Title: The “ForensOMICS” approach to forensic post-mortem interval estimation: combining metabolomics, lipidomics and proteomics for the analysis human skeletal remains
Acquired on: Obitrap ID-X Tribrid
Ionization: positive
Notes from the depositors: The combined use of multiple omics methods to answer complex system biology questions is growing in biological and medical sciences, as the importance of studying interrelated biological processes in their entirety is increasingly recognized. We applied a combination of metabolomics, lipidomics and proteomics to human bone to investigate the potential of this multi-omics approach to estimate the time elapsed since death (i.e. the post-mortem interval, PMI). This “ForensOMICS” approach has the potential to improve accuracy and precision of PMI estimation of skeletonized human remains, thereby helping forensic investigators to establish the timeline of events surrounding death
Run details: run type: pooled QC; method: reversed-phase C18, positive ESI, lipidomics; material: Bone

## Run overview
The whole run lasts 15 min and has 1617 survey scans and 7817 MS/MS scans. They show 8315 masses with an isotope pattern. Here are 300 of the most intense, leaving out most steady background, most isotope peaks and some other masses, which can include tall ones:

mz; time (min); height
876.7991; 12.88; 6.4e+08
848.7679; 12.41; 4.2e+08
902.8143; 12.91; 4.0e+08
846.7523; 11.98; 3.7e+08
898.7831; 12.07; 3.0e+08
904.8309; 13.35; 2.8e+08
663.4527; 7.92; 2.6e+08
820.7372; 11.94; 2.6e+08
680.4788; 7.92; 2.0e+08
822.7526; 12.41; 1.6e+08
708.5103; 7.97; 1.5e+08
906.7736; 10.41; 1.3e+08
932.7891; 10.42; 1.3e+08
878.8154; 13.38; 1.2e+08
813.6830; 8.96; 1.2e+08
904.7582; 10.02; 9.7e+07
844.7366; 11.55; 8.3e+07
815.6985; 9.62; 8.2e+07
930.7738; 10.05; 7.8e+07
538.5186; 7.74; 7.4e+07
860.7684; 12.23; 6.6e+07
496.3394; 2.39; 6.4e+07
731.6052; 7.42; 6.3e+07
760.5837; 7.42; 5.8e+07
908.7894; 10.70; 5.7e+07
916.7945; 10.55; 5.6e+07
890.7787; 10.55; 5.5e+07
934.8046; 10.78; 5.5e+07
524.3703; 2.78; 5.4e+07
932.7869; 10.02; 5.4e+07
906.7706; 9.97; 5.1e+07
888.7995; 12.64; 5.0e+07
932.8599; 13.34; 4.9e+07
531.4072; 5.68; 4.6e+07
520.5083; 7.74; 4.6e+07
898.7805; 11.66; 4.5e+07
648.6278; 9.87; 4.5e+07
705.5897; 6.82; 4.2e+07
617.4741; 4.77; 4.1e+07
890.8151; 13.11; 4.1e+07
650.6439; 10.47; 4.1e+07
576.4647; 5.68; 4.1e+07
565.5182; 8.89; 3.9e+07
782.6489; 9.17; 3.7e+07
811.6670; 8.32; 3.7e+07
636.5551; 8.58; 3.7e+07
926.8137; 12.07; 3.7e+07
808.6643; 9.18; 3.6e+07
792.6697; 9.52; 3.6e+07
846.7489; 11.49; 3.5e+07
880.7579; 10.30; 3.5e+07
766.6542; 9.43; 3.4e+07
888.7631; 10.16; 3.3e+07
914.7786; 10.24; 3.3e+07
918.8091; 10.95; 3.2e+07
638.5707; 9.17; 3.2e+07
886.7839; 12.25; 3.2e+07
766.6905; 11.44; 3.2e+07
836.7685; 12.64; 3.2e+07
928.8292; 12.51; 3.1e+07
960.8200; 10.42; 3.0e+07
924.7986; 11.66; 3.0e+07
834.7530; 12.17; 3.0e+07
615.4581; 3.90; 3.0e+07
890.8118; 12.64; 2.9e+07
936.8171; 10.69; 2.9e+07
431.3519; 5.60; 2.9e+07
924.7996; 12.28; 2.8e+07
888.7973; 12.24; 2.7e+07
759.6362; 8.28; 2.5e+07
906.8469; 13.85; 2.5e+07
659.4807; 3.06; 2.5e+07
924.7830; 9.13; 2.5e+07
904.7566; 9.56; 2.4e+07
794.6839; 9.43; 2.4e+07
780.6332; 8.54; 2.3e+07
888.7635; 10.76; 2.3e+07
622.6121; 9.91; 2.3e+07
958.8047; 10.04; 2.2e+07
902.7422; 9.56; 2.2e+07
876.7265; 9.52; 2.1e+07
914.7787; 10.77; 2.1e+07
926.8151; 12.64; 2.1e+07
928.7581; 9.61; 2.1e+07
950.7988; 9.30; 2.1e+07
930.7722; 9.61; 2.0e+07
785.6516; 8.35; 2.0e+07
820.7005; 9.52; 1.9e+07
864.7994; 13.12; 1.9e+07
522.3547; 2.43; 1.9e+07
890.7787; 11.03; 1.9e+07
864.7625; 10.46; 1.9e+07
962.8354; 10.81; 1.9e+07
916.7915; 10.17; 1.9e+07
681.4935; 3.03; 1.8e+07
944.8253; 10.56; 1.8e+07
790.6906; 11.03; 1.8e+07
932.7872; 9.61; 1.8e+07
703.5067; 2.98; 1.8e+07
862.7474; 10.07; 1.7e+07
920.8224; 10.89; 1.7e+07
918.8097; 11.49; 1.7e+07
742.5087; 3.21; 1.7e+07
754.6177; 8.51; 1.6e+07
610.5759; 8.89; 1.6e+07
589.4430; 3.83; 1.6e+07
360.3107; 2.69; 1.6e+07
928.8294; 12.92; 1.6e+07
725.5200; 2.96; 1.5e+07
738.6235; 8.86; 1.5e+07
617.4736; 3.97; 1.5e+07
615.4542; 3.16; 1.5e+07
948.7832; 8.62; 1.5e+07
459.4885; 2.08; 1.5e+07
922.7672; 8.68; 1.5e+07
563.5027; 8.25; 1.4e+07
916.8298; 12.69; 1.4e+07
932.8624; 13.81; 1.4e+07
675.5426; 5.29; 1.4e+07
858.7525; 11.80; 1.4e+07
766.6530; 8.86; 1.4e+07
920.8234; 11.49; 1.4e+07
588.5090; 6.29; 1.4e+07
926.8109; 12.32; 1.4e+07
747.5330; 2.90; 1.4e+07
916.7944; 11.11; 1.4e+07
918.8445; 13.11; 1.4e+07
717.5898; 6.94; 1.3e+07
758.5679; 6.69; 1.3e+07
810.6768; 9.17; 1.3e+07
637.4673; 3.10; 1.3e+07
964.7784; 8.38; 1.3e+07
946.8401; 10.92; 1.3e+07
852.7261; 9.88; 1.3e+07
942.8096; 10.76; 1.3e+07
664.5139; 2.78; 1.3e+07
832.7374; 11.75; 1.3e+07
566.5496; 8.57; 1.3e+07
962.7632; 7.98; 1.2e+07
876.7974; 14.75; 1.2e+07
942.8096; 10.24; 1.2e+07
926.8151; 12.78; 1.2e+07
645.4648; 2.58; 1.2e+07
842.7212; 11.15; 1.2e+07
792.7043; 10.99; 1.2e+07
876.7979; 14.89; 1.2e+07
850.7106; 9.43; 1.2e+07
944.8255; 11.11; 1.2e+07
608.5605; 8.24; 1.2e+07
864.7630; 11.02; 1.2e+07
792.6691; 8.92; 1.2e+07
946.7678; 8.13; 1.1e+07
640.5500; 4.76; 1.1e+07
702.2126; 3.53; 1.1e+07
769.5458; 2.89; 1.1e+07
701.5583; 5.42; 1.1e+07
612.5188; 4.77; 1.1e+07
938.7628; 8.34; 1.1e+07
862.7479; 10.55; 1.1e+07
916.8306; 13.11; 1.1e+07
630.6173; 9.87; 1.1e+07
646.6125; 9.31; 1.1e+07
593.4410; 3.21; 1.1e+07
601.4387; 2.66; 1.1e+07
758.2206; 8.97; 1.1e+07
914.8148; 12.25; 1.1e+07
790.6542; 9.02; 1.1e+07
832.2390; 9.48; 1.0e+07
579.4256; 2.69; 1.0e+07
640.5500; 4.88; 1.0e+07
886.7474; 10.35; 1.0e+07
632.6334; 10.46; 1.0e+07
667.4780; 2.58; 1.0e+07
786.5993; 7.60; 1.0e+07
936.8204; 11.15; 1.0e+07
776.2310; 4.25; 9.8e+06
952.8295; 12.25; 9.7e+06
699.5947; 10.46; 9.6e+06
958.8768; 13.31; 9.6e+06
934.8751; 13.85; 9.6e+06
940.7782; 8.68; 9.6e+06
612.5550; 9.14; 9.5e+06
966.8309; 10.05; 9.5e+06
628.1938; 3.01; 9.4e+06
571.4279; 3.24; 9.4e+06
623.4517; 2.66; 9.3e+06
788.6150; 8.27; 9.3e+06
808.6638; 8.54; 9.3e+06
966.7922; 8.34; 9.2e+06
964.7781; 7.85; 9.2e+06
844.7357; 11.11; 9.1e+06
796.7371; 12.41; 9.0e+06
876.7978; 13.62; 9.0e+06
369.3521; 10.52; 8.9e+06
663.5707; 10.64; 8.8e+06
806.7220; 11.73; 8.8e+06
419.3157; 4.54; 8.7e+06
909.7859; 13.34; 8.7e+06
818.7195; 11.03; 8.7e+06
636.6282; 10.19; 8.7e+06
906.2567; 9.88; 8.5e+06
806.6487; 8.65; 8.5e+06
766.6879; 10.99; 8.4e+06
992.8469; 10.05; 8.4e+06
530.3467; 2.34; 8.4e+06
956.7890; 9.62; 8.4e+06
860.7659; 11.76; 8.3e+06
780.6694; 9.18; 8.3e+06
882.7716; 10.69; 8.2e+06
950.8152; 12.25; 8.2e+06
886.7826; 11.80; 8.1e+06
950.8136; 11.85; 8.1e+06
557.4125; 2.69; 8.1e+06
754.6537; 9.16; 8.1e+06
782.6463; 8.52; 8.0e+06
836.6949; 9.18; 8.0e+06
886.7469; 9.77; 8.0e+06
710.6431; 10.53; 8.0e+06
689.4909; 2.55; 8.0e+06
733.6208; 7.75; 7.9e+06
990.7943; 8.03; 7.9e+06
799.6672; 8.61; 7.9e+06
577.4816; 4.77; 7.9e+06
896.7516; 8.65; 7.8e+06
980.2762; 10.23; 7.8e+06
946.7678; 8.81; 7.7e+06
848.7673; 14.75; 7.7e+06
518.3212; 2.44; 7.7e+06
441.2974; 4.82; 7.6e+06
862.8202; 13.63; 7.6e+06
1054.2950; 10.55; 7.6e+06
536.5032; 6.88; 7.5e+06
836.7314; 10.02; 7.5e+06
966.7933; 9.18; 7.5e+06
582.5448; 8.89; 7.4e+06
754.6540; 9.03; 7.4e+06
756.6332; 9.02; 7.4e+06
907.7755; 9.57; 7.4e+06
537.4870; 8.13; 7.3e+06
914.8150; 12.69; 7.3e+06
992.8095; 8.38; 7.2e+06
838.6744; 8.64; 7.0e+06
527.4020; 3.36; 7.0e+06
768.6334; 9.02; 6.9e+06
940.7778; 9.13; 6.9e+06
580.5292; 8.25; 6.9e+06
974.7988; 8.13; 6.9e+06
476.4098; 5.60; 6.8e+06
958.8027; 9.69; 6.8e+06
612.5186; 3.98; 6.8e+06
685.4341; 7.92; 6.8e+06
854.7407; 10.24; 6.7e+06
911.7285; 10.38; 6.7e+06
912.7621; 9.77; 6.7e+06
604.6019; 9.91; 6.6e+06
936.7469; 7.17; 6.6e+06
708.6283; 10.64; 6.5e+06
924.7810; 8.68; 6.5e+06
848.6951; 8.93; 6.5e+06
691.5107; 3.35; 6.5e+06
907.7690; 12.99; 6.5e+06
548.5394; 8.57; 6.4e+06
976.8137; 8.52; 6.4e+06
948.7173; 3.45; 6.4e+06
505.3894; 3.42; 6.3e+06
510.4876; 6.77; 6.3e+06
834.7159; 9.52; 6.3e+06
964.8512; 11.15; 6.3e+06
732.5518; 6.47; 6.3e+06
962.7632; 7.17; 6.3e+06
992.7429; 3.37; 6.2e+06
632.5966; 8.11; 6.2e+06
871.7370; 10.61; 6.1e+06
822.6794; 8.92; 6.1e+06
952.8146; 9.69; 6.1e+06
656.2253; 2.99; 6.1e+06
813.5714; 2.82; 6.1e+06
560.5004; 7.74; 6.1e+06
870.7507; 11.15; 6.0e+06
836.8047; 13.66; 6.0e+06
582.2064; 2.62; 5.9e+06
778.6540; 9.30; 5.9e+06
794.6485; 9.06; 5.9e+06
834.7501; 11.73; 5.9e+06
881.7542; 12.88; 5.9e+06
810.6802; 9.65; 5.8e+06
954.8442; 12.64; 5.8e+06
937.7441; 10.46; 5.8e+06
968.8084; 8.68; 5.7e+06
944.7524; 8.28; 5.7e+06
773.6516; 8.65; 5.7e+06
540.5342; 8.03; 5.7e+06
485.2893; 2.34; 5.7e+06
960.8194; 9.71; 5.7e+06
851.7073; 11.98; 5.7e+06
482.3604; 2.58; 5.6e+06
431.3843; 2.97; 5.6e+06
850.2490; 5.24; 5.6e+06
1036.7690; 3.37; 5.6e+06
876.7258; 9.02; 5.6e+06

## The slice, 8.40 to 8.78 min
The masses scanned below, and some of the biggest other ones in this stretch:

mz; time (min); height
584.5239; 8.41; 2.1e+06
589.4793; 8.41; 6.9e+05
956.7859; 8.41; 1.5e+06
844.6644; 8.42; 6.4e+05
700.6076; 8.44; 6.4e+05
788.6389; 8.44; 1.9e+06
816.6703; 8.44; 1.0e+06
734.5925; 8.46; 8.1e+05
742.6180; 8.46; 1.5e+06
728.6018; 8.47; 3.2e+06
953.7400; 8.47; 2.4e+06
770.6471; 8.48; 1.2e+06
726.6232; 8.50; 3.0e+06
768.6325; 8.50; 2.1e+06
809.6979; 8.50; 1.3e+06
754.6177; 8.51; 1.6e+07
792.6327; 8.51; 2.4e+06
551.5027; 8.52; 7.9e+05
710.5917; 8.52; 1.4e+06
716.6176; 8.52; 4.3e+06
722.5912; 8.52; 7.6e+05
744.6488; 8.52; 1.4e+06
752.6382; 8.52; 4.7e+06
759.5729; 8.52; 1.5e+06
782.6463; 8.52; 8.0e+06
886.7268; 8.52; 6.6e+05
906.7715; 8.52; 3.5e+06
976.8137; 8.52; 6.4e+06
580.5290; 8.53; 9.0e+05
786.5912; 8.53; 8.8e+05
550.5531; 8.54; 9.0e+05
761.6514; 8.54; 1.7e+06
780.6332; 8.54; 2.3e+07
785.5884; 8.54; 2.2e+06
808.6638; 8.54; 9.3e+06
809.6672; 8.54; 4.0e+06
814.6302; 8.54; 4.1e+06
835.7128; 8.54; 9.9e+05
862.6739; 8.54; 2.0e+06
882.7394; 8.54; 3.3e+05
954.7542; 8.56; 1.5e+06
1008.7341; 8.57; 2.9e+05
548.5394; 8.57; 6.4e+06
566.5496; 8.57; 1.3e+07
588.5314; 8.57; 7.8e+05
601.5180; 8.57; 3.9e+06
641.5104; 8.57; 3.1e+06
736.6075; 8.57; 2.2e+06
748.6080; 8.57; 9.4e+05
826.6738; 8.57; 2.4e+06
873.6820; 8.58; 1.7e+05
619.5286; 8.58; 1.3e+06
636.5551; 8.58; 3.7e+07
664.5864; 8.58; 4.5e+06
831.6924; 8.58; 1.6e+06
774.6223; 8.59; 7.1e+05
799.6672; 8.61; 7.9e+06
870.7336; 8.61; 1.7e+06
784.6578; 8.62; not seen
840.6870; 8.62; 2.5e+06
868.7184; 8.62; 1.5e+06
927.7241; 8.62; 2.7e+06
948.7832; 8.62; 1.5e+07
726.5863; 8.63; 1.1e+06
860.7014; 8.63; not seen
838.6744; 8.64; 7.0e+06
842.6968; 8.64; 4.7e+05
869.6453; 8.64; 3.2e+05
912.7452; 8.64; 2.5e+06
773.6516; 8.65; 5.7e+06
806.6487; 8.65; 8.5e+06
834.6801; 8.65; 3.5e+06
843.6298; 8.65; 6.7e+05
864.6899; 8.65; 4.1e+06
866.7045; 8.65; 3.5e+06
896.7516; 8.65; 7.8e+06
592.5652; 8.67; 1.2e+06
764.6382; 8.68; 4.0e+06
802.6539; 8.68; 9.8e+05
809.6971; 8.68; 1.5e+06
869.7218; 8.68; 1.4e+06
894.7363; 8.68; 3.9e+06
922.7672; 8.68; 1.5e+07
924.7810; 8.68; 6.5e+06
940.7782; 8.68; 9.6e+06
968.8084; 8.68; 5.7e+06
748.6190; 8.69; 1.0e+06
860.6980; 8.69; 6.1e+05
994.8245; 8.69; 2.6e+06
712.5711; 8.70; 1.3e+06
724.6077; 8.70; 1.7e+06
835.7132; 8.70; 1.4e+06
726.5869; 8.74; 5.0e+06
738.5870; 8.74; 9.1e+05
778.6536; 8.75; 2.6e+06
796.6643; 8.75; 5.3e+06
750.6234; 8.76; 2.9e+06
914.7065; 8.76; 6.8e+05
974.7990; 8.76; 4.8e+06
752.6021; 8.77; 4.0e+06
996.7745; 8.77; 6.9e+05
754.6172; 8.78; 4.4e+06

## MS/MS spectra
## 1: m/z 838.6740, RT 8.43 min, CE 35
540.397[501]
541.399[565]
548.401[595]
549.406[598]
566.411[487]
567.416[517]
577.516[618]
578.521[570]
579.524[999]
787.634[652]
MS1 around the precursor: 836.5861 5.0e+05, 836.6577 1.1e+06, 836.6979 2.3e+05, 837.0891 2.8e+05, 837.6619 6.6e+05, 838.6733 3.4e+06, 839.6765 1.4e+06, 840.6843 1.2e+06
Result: Ion formula C49H92NO9+; adduct and structure open. This scan alone may not settle the call.

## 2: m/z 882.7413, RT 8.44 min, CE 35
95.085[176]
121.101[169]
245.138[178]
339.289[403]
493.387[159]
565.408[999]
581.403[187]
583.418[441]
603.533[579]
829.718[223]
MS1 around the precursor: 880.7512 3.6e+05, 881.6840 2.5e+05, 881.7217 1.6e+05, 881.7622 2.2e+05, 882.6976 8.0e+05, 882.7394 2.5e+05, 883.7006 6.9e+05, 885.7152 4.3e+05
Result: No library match. No formula scored well. Low-mass fragments fit 121.101 C9H13+, 95.085 C7H11+. The spectrum may be mixed.

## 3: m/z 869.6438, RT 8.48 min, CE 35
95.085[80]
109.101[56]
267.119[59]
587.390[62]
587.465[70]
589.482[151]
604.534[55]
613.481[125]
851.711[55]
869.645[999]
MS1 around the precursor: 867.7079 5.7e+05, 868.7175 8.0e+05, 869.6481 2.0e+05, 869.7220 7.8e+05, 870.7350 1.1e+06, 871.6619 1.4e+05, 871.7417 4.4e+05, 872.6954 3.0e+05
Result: C51H90NaO9+; most likely C51H90O9 as [M+Na]+. No structure assigned. Class: Glycerolipids. The spectrum may be mixed.
Peaks: 869.645 C51H90NaO9+ precursor; 613.481 C39H65O5+; 589.482 C37H65O5+; 587.465 C37H63O5+; 267.119 C12H20NaO5+; 109.101 C8H13+; 95.085 C7H11+

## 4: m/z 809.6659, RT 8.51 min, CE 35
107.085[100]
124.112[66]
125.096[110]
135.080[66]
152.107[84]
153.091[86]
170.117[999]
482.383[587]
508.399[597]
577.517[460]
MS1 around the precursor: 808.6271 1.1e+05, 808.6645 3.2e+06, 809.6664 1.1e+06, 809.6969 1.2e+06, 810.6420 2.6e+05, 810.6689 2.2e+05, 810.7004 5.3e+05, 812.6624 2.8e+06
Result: Tentatively the lipid HexCer 42:2;O3 (C48H91NO9, [M+H-H2O]+). The selected precursor is its M+1 isotope peak. The spectrum may be mixed.

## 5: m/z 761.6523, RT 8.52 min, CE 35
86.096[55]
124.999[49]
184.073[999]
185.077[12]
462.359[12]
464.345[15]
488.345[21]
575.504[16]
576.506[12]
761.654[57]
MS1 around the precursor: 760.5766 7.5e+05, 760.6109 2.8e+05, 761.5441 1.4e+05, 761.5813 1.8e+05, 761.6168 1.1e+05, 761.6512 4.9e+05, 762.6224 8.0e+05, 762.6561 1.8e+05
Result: SM 38:0;O2, C43H89N2O6P, [M+H]+; sphingomyelin by its class-specific fragments. Only the total of carbons and double bonds is known.
Peaks: 761.654 C43H90N2O6P+ precursor; 184.073 C5H15NO4P+; 124.999 C2H6O4P+; 86.096 C5H12N+

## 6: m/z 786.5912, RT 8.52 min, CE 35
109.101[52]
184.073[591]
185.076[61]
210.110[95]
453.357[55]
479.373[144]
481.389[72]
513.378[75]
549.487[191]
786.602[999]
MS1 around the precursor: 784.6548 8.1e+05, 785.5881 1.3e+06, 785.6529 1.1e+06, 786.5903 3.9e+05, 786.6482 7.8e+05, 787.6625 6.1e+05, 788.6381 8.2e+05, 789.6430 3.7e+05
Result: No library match. No formula scored well. Low-mass fragments fit 109.101 C8H13+. The spectrum may be mixed.

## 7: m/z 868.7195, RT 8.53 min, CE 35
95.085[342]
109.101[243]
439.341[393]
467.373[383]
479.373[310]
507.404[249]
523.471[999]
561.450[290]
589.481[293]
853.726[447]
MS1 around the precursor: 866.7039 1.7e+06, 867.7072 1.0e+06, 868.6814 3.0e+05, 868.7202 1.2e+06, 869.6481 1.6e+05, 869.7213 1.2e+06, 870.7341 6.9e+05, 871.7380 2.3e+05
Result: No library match. No formula scored well. Low-mass fragments fit 109.101 C8H13+, 95.085 C7H11+.

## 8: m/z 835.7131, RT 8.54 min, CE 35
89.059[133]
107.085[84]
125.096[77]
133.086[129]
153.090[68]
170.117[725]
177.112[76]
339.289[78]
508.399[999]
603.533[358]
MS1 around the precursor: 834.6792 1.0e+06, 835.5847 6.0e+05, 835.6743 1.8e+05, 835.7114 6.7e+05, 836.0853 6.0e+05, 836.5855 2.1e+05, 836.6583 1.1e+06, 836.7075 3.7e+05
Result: Best ion formula, uncertain: C50H95N2O7+. The spectrum may be mixed.
Peaks: 603.533 C39H71O4+; 508.399 C30H54NO5+; 339.289 C21H39O3+; 170.117 C9H16NO2+; 153.090 C9H13O2+; 125.096 C8H13O+; 107.085 C8H11+

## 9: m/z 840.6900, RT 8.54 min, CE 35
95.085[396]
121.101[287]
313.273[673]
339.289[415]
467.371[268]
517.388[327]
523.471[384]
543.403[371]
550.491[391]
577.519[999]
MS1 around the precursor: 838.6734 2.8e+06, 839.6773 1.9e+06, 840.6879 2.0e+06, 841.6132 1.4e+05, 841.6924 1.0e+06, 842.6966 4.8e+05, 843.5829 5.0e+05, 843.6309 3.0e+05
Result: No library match. No formula scored well. Low-mass fragments fit 121.101 C9H13+, 95.085 C7H11+.

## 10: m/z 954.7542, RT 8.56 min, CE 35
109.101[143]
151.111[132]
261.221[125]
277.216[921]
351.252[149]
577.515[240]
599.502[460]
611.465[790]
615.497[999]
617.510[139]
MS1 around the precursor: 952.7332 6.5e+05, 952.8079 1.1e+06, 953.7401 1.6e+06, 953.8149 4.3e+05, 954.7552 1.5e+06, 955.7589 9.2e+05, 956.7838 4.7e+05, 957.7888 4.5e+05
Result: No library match. No formula scored well. Low-mass fragments fit 151.111 C10H15O+, 109.101 C8H13+.

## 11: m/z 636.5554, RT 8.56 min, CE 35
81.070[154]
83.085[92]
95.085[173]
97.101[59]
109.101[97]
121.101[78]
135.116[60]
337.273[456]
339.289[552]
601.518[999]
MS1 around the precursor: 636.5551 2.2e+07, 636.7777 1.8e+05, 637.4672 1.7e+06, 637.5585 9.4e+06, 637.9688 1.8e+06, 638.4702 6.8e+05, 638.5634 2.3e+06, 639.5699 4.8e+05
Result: Fragments are those of a diacylglycerol. Mass fits DG 18:1_18:2, C39H70O5, as [M+NH4]+.
Peaks: 601.518 C39H69O4+ (loss of H2O + NH3); 339.289 C21H39O3+; 337.273 C21H37O3+; 135.116 C10H15+; 121.101 C9H13+; 109.101 C8H13+; 97.101 C7H13+; 95.085 C7H11+; 83.085 C6H11+; 81.070 C6H9+

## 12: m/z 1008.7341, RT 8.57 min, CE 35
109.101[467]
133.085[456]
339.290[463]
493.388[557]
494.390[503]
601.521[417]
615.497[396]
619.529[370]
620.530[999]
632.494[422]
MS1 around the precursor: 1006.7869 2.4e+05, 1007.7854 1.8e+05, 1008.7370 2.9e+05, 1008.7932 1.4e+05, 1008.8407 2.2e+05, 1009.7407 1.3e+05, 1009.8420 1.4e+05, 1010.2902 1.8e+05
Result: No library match. No formula scored well. Low-mass fragments fit 133.085 C6H13O3+, 109.101 C8H13+. The spectrum may be mixed.

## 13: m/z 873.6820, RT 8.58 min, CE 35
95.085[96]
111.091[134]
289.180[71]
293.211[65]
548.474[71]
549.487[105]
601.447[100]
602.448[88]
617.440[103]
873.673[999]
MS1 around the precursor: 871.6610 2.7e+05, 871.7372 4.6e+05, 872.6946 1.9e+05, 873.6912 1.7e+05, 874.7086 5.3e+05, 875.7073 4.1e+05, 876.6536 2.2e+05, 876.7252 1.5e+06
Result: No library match. No formula scored well. Low-mass fragments fit 111.091 C6H11N2+, 95.085 C7H11+.

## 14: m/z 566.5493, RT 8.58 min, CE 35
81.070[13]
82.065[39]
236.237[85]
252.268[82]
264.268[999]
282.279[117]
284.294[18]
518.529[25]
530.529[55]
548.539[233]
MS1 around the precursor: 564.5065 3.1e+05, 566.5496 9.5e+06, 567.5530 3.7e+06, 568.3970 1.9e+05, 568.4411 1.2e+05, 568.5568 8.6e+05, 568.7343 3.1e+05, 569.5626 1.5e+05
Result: The fragments point to ceramide: Cer 18:1;O2/18:0, C36H71NO3, [M+H]+. Double-bond positions are not determined.
Peaks: 548.539 C36H70NO2+ (loss of H2O); 530.529 C36H68NO+ (loss of 2 H2O); 282.279 C18H36NO+; 264.268 C18H34N+; 252.268 C17H34N+; 236.237 C16H30N+

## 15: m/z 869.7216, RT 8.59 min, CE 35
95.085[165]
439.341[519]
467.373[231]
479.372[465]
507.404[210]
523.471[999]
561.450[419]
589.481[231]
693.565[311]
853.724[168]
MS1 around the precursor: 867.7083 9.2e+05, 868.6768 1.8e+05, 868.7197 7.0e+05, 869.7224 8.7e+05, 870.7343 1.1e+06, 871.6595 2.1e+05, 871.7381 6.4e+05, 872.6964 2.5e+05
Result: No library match. No formula scored well. Low-mass fragments fit 95.085 C7H11+.

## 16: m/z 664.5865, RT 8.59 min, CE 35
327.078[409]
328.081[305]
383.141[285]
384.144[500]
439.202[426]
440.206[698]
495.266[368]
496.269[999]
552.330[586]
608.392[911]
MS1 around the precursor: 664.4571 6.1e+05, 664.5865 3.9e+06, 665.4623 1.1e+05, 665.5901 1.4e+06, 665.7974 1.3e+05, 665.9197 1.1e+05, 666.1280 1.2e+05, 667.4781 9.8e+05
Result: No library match. No formula scored well.

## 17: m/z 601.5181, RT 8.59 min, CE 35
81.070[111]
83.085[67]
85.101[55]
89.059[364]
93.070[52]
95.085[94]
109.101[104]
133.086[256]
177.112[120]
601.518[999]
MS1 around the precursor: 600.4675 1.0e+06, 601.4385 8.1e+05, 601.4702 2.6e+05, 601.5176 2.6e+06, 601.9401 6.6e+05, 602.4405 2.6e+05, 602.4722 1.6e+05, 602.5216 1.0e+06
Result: Comes out with scan 11, and together they fit one molecule, C39H70O5, as [M+NH4]+ there and [M+H-H2O]+ here. So this ion is probably C39H69O4+.
Peaks: 601.518 C39H69O4+ precursor; 109.101 C8H13+; 95.085 C7H11+; 93.070 C7H9+; 85.101 C6H13+; 83.085 C6H11+; 81.070 C6H9+

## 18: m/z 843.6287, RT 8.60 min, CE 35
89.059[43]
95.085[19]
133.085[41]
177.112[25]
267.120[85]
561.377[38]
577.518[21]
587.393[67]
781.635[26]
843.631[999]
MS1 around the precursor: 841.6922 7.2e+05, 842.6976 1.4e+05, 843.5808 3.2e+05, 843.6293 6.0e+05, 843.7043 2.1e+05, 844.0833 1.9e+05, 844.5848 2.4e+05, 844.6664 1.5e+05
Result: Best ion formula, uncertain: C49H88NaO9+. The spectrum may be mixed.
Peaks: 843.631 C49H88NaO9+ precursor; 577.518 C37H69O4+; 561.377 C33H53O7+; 267.120 C12H20NaO5+; 95.085 C7H11+

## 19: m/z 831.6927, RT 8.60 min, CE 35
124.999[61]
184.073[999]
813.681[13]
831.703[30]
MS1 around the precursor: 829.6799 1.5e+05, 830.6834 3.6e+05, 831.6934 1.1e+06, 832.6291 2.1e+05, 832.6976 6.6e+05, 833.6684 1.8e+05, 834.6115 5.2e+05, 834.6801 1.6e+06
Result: C47H96N2O7P+; most likely C47H95N2O7P as [M+H]+. No structure assigned.
Peaks: 184.073 C5H15NO4P+; 124.999 C2H6O4P+

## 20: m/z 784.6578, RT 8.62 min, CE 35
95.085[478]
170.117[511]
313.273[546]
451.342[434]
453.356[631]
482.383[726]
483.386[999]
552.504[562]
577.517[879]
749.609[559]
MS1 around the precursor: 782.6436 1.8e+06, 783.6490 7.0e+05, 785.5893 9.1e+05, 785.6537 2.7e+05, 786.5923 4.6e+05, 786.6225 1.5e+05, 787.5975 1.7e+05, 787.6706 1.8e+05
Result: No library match. No formula scored well. Low-mass fragments fit 170.117 C9H16NO2+, 95.085 C7H11+.

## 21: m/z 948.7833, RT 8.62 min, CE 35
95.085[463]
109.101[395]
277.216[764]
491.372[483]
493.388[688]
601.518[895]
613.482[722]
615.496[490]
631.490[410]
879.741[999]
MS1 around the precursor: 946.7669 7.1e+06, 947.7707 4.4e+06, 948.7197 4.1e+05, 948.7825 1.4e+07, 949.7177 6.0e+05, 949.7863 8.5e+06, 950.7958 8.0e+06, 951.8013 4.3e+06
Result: Best ion formula, uncertain: C57H106NO9+.
Peaks: 631.490 C39H67O6+; 615.496 C39H67O5+; 601.518 C39H69O4+; 493.388 C30H53O5+; 491.372 C30H51O5+; 277.216 C18H29O2+; 109.101 C8H13+; 95.085 C7H11+

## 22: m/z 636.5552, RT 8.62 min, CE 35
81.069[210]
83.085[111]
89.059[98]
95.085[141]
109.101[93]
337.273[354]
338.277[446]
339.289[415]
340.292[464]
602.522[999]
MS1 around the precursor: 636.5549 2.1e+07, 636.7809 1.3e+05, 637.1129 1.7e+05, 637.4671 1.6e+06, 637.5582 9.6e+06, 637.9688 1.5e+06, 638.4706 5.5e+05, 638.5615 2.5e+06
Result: Ion formula C39H74NO5+; adduct and structure open.

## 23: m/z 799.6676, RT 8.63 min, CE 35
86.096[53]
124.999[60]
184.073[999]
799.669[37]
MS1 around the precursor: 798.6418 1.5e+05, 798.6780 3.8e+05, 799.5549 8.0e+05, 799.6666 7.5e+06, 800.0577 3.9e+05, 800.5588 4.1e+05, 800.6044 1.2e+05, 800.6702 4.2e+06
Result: Lipid SM 41:2;O2 (C46H91N2O6P, [M+H]+); chains and positions are not fixed.
Peaks: 799.669 C46H92N2O6P+ precursor; 184.073 C5H15NO4P+; 124.999 C2H6O4P+; 86.096 C5H12N+

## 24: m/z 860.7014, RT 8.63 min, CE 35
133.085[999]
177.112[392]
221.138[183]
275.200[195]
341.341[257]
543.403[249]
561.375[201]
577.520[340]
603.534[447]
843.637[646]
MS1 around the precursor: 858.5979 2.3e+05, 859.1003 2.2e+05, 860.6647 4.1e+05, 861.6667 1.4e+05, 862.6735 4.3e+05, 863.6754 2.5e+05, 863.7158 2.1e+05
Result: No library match. No formula scored well. Low-mass fragments fit 133.085 C6H13O3+.

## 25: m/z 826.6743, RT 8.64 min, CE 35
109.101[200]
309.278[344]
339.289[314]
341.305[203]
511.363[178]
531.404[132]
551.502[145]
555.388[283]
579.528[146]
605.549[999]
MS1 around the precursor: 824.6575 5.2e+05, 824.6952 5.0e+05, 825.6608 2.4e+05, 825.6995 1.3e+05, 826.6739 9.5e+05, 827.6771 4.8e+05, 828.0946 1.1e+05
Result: Best ion formula, uncertain: C48H92NO9+. Another ion of the same compound would help confirm this.
Peaks: 605.549 C39H73O4+; 555.388 C31H55O8+; 551.502 C35H67O4+; 511.363 C29H51O7+; 341.305 C21H41O3+; 339.289 C21H39O3+; 309.278 C20H37O2+; 109.101 C8H13+

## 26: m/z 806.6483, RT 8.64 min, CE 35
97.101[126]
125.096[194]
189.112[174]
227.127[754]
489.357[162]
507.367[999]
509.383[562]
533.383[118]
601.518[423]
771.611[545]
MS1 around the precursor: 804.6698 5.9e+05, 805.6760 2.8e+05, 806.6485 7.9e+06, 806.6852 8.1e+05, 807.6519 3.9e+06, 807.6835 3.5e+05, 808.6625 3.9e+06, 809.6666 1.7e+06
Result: Best ion formula, uncertain: C48H88NO8+.
Peaks: 771.611 C48H83O7+ (loss of H2O + NH3); 601.518 C39H69O4+; 533.383 C32H53O6+; 509.383 C30H53O6+; 507.367 C30H51O6+; 489.357 C30H49O5+; 227.127 C12H19O4+; 189.112 C9H17O4+; 125.096 C8H13O+; 97.101 C7H13+

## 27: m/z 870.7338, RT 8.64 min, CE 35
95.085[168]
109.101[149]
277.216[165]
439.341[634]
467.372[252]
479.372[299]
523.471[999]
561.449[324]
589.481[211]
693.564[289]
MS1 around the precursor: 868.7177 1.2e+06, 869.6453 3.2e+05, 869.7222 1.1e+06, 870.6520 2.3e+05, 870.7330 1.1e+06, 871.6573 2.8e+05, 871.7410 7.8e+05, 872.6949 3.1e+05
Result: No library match. No formula scored well. Low-mass fragments fit 109.101 C8H13+, 95.085 C7H11+.

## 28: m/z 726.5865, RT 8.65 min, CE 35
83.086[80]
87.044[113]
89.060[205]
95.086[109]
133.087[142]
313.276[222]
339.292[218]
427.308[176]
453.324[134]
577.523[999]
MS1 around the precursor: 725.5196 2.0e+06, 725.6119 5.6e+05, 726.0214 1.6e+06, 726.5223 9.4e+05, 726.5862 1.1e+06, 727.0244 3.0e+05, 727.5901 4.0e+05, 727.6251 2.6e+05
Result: Ion formula C42H80NO8+; adduct and structure open. The spectrum may be mixed.

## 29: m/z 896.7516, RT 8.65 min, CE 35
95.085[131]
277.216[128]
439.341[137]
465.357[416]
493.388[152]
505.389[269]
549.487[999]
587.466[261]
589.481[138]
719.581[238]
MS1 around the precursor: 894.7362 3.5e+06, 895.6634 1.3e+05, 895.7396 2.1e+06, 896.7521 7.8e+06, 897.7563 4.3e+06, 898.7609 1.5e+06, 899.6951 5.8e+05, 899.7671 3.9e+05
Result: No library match. No formula scored well. Low-mass fragments fit 95.085 C7H11+.

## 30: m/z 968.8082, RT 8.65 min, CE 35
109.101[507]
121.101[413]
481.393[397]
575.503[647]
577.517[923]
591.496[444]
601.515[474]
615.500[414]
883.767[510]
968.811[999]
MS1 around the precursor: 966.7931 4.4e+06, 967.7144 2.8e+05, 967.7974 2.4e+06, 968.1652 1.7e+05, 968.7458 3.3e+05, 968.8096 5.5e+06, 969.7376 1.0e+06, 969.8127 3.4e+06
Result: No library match. No formula scored well. Low-mass fragments fit 121.101 C9H13+, 109.101 C8H13+.

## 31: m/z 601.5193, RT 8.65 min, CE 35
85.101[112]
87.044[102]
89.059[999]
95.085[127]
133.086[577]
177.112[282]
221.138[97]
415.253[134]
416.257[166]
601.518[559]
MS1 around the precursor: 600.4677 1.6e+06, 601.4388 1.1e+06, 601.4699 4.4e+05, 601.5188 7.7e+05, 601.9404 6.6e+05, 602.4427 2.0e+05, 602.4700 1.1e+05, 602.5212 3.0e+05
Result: Comes out with scan 11, and together they fit one molecule, C39H70O5, as [M+NH4]+ there and [M+H-H2O]+ here. So this ion is probably C39H69O4+.
Peaks: 601.518 C39H69O4+ precursor; 95.085 C7H11+; 87.044 C4H7O2+; 85.101 C6H13+

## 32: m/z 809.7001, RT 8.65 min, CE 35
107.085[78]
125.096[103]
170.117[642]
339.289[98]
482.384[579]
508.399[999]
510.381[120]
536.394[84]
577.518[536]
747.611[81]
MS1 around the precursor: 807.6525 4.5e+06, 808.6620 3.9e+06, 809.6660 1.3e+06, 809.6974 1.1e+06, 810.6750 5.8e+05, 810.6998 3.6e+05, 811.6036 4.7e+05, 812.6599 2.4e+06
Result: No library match. No formula scored well. Low-mass fragments fit 170.117 C9H16NO2+, 125.096 C8H13O+, 107.085 C8H11+. The spectrum may be mixed.

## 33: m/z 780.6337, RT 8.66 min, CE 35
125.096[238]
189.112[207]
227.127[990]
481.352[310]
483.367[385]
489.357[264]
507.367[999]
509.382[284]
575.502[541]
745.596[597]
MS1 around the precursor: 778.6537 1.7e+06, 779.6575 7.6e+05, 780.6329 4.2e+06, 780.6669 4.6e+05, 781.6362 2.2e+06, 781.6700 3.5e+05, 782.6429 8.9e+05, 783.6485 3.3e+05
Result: Best ion formula, uncertain: C46H86NO8+.
Peaks: 745.596 C46H81O7+ (loss of H2O + NH3); 575.502 C37H67O4+; 509.382 C30H53O6+; 507.367 C30H51O6+; 483.367 C28H51O6+; 481.352 C28H49O6+; 227.127 C12H19O4+; 189.112 C9H17O4+; 125.096 C8H13O+

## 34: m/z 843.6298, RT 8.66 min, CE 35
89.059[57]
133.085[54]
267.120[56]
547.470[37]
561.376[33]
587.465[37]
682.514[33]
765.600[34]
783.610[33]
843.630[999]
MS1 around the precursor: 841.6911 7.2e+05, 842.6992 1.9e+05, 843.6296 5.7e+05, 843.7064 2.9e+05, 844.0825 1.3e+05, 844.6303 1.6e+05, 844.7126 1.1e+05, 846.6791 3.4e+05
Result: Best ion formula, uncertain: C49H88NaO9+.
Peaks: 843.630 C49H88NaO9+ precursor; 682.514 C41H71NaO6+•; 587.465 C37H63O5+; 547.470 C35H63O4+; 267.120 C12H20NaO5+

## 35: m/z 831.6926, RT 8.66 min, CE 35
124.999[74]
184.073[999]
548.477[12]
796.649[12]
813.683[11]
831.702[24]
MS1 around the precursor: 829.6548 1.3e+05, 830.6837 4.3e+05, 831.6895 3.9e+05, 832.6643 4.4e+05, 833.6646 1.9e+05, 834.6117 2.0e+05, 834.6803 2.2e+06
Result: C47H96N2O7P+; most likely C47H95N2O7P as [M+H]+. No structure assigned.
Peaks: 831.702 C47H96N2O7P+ precursor; 184.073 C5H15NO4P+; 124.999 C2H6O4P+

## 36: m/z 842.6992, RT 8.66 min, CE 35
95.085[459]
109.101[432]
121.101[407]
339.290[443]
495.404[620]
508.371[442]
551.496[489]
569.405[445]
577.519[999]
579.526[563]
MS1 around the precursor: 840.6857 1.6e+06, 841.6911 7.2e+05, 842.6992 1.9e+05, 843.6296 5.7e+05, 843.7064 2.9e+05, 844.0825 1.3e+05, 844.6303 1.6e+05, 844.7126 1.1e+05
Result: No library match. No formula scored well. Low-mass fragments fit 121.101 C9H13+, 109.101 C8H13+, 95.085 C7H11+.

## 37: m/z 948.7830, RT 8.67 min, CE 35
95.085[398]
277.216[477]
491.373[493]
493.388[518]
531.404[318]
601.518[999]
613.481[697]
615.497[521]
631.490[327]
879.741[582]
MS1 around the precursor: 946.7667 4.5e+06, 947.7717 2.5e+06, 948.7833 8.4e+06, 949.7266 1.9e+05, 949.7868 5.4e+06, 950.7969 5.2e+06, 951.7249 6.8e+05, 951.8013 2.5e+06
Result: Best ion formula, uncertain: C57H106NO9+.
Peaks: 631.490 C39H67O6+; 615.497 C39H67O5+; 601.518 C39H69O4+; 531.404 C33H55O5+; 493.388 C30H53O5+; 491.373 C30H51O5+; 277.216 C18H29O2+; 95.085 C7H11+

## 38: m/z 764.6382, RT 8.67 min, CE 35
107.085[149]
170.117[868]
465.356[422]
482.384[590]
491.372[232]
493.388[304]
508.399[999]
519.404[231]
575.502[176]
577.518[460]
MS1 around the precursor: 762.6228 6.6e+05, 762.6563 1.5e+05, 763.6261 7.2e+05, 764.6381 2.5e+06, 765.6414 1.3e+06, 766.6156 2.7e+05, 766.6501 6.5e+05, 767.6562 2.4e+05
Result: C46H86NO7+; most likely C46H85NO7 as [M+H]+. No structure assigned. Class: Glycerolipids.
Chance of each structure for C46H85NO7 [M+H]+: CCCCCCCCC=CCCCCCCCC(=O)OC(COC(=O)CCCCCCCCCCCCCCC)COC(=O)CCCCCCCC(N)=O (in silico) (0.08); CCCCCCCCC=CCCCCCCCC(=O)OCC(COC(=O)CCCCCCCCCCCCCCC)OC(=O)CCCCCCCC(N)=O (in silico) (0.05); CCCCCCCCC=CCCCCCCCC(=O)OCC(COC(=O)CCCCCCCC(N)=O)OC(=O)CCCCCCCCCCCCCCC (in silico) (0.03); something else (0.84)
Peaks: 577.518 C37H69O4+ (loss of C9H17NO3); 575.502 C37H67O4+ (loss of C9H19NO3); 519.404 C32H55O5+; 508.399 C30H54NO5+; 493.388 C30H53O5+; 491.372 C30H51O5+; 482.384 C28H52NO5+; 465.356 C28H49O5+; 170.117 C9H16NO2+; 107.085 C8H11+

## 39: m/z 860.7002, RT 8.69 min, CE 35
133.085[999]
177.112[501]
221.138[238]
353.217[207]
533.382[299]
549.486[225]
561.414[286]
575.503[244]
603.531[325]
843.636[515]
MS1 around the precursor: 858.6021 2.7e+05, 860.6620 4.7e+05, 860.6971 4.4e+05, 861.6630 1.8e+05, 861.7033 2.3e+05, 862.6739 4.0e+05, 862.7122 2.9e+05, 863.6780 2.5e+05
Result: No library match. No formula scored well. Low-mass fragments fit 133.085 C6H13O3+. The spectrum may be mixed.

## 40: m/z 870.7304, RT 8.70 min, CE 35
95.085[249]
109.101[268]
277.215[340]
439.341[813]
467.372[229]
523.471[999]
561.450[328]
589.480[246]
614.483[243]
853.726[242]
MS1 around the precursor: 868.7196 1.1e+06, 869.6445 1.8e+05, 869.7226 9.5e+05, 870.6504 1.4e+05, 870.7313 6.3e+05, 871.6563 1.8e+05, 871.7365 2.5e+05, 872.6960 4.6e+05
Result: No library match. No formula scored well. Low-mass fragments fit 109.101 C8H13+, 95.085 C7H11+.

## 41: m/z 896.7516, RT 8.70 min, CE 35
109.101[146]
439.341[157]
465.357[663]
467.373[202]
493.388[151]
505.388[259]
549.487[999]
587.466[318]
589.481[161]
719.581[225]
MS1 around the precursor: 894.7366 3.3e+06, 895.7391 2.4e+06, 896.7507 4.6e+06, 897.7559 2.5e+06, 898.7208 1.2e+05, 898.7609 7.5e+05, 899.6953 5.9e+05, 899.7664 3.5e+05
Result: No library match. No formula scored well. Low-mass fragments fit 109.101 C8H13+.

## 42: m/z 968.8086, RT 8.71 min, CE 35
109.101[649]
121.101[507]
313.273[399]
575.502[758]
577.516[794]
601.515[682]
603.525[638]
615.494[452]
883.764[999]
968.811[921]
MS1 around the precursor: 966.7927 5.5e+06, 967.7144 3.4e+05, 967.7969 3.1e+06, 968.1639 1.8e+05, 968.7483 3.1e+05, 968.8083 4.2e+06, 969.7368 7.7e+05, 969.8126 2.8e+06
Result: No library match. No formula scored well. Low-mass fragments fit 121.101 C9H13+, 109.101 C8H13+.

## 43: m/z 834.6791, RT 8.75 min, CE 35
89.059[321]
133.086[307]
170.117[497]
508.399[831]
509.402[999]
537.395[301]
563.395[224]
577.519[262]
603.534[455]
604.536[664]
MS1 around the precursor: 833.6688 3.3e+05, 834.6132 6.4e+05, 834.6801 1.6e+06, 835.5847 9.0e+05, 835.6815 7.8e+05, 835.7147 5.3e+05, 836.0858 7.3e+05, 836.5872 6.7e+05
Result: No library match. No formula scored well. Low-mass fragments fit 170.117 C9H16NO2+, 133.086 C6H13O3+, 89.059 C4H9O2+.

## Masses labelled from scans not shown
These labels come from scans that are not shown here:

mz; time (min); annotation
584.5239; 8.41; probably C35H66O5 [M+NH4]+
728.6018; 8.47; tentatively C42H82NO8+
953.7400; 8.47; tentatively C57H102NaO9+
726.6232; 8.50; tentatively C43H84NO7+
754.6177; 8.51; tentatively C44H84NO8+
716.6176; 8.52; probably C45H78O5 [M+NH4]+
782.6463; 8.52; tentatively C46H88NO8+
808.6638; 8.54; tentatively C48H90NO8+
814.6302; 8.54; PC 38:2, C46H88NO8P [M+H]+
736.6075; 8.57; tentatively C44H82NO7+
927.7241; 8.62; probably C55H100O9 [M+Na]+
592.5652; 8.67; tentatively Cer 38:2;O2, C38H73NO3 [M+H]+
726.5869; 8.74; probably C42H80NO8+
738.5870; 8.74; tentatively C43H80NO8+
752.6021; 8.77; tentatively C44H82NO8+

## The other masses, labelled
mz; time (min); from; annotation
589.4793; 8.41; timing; probably [M+Na]+ of the molecule that gives 584.5239 (C35H66O5)
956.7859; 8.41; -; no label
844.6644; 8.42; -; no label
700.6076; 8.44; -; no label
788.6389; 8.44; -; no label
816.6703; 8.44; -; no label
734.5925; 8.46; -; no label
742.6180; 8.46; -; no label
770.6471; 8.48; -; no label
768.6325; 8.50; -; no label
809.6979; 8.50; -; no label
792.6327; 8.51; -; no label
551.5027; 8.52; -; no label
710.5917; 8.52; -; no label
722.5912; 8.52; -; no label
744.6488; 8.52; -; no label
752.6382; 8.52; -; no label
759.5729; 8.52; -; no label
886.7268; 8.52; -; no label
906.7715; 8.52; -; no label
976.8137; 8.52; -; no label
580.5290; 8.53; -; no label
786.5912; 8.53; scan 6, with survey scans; probably an isotope peak of 785.5884
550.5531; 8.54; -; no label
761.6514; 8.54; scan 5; SM 38:0;O2, C43H89N2O6P [M+H]+
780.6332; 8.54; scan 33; tentatively C46H86NO8+
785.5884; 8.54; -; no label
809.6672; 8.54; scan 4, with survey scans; probably an isotope peak of 808.6638
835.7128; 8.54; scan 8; tentatively C50H95N2O7+ (the spectrum may be mixed)
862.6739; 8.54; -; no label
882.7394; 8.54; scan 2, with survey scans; probably an isotope peak of 879.7432
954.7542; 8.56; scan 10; no label
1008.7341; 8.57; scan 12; no label
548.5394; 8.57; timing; probably [M+H-H2O]+ of the molecule that gives 566.5496 (Cer 18:1;O2/18:0)
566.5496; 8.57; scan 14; Cer 18:1;O2/18:0, C36H71NO3 [M+H]+
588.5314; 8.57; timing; probably [M+Na]+ of the molecule that gives 566.5496 (Cer 18:1;O2/18:0)
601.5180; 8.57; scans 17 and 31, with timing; probably [M+H-H2O]+ of the molecule that gives 636.5551 (DG 18:1_18:2)
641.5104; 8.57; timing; probably [M+Na]+ of the molecule that gives 636.5551 (DG 18:1_18:2)
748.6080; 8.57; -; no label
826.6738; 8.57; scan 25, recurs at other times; tentatively C48H92NO9+ (perhaps background, or a peak's tail)
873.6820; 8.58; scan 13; no label
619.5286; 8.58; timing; probably [M+H]+ of the molecule that gives 636.5551 (DG 18:1_18:2)
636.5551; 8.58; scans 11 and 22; DG 18:1_18:2, C39H70O5 [M+NH4]+
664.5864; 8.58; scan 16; no label
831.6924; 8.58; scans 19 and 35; probably C47H95N2O7P [M+H]+
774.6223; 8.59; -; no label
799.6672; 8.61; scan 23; SM 41:2;O2, C46H91N2O6P [M+H]+
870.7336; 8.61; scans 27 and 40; no label
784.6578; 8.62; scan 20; no label
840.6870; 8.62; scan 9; no label
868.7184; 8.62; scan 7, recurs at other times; no label (perhaps background, or a peak's tail)
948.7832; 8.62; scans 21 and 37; tentatively C57H106NO9+
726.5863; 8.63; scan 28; probably C42H80NO8+ (the spectrum may be mixed)
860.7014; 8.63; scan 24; no label
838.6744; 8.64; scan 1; probably C49H92NO9+
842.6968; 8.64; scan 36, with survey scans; probably an isotope peak of 840.6870
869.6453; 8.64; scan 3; probably C51H90O9 [M+Na]+ (the spectrum may be mixed)
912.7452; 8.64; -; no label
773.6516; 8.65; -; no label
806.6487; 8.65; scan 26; tentatively C48H88NO8+
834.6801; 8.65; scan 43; no label
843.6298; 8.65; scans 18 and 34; tentatively C49H88NaO9+ (the spectrum may be mixed)
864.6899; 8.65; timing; probably [M+NH4]+ of the molecule that gives 869.6453 (C51H90O9)
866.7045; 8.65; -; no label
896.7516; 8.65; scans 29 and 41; no label
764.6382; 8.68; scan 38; probably C46H85NO7 [M+H]+
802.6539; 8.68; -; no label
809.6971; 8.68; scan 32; no label
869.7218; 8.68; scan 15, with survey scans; probably an isotope peak of 868.7184
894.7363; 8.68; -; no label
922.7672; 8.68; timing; probably [M+NH4]+ of the molecule that gives 927.7241 (C55H100O9)
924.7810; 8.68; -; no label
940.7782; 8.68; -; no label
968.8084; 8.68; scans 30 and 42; no label
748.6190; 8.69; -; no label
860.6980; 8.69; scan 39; no label
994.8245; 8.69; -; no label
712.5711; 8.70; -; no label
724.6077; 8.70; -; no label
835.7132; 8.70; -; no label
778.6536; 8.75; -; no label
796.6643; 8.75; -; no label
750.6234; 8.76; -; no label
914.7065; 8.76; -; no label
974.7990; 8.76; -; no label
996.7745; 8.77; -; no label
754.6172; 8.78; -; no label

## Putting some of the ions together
- At 8.41 min, 2 masses probably come from one molecule, C35H66O5: 584.5239 [M+NH4]+ and 589.4793 [M+Na]+.
- At 8.57 min, 3 masses probably come from one molecule, Cer 18:1;O2/18:0 (C36H71NO3): 566.5496 [M+H]+, 588.5314 [M+Na]+ and 548.5394 [M+H-H2O]+.
- At 8.58 min, 4 masses probably come from one molecule, DG 18:1_18:2 (C39H70O5): 636.5551 [M+NH4]+, 619.5286 [M+H]+, 641.5104 [M+Na]+ and 601.5180 [M+H-H2O]+.
- At 8.62 min, 2 masses probably come from one molecule, C55H100O9: 927.7241 [M+Na]+ and 922.7672 [M+NH4]+.
- At 8.64 min, 2 masses probably come from one molecule, C51H90O9: 869.6453 [M+Na]+ and 864.6899 [M+NH4]+.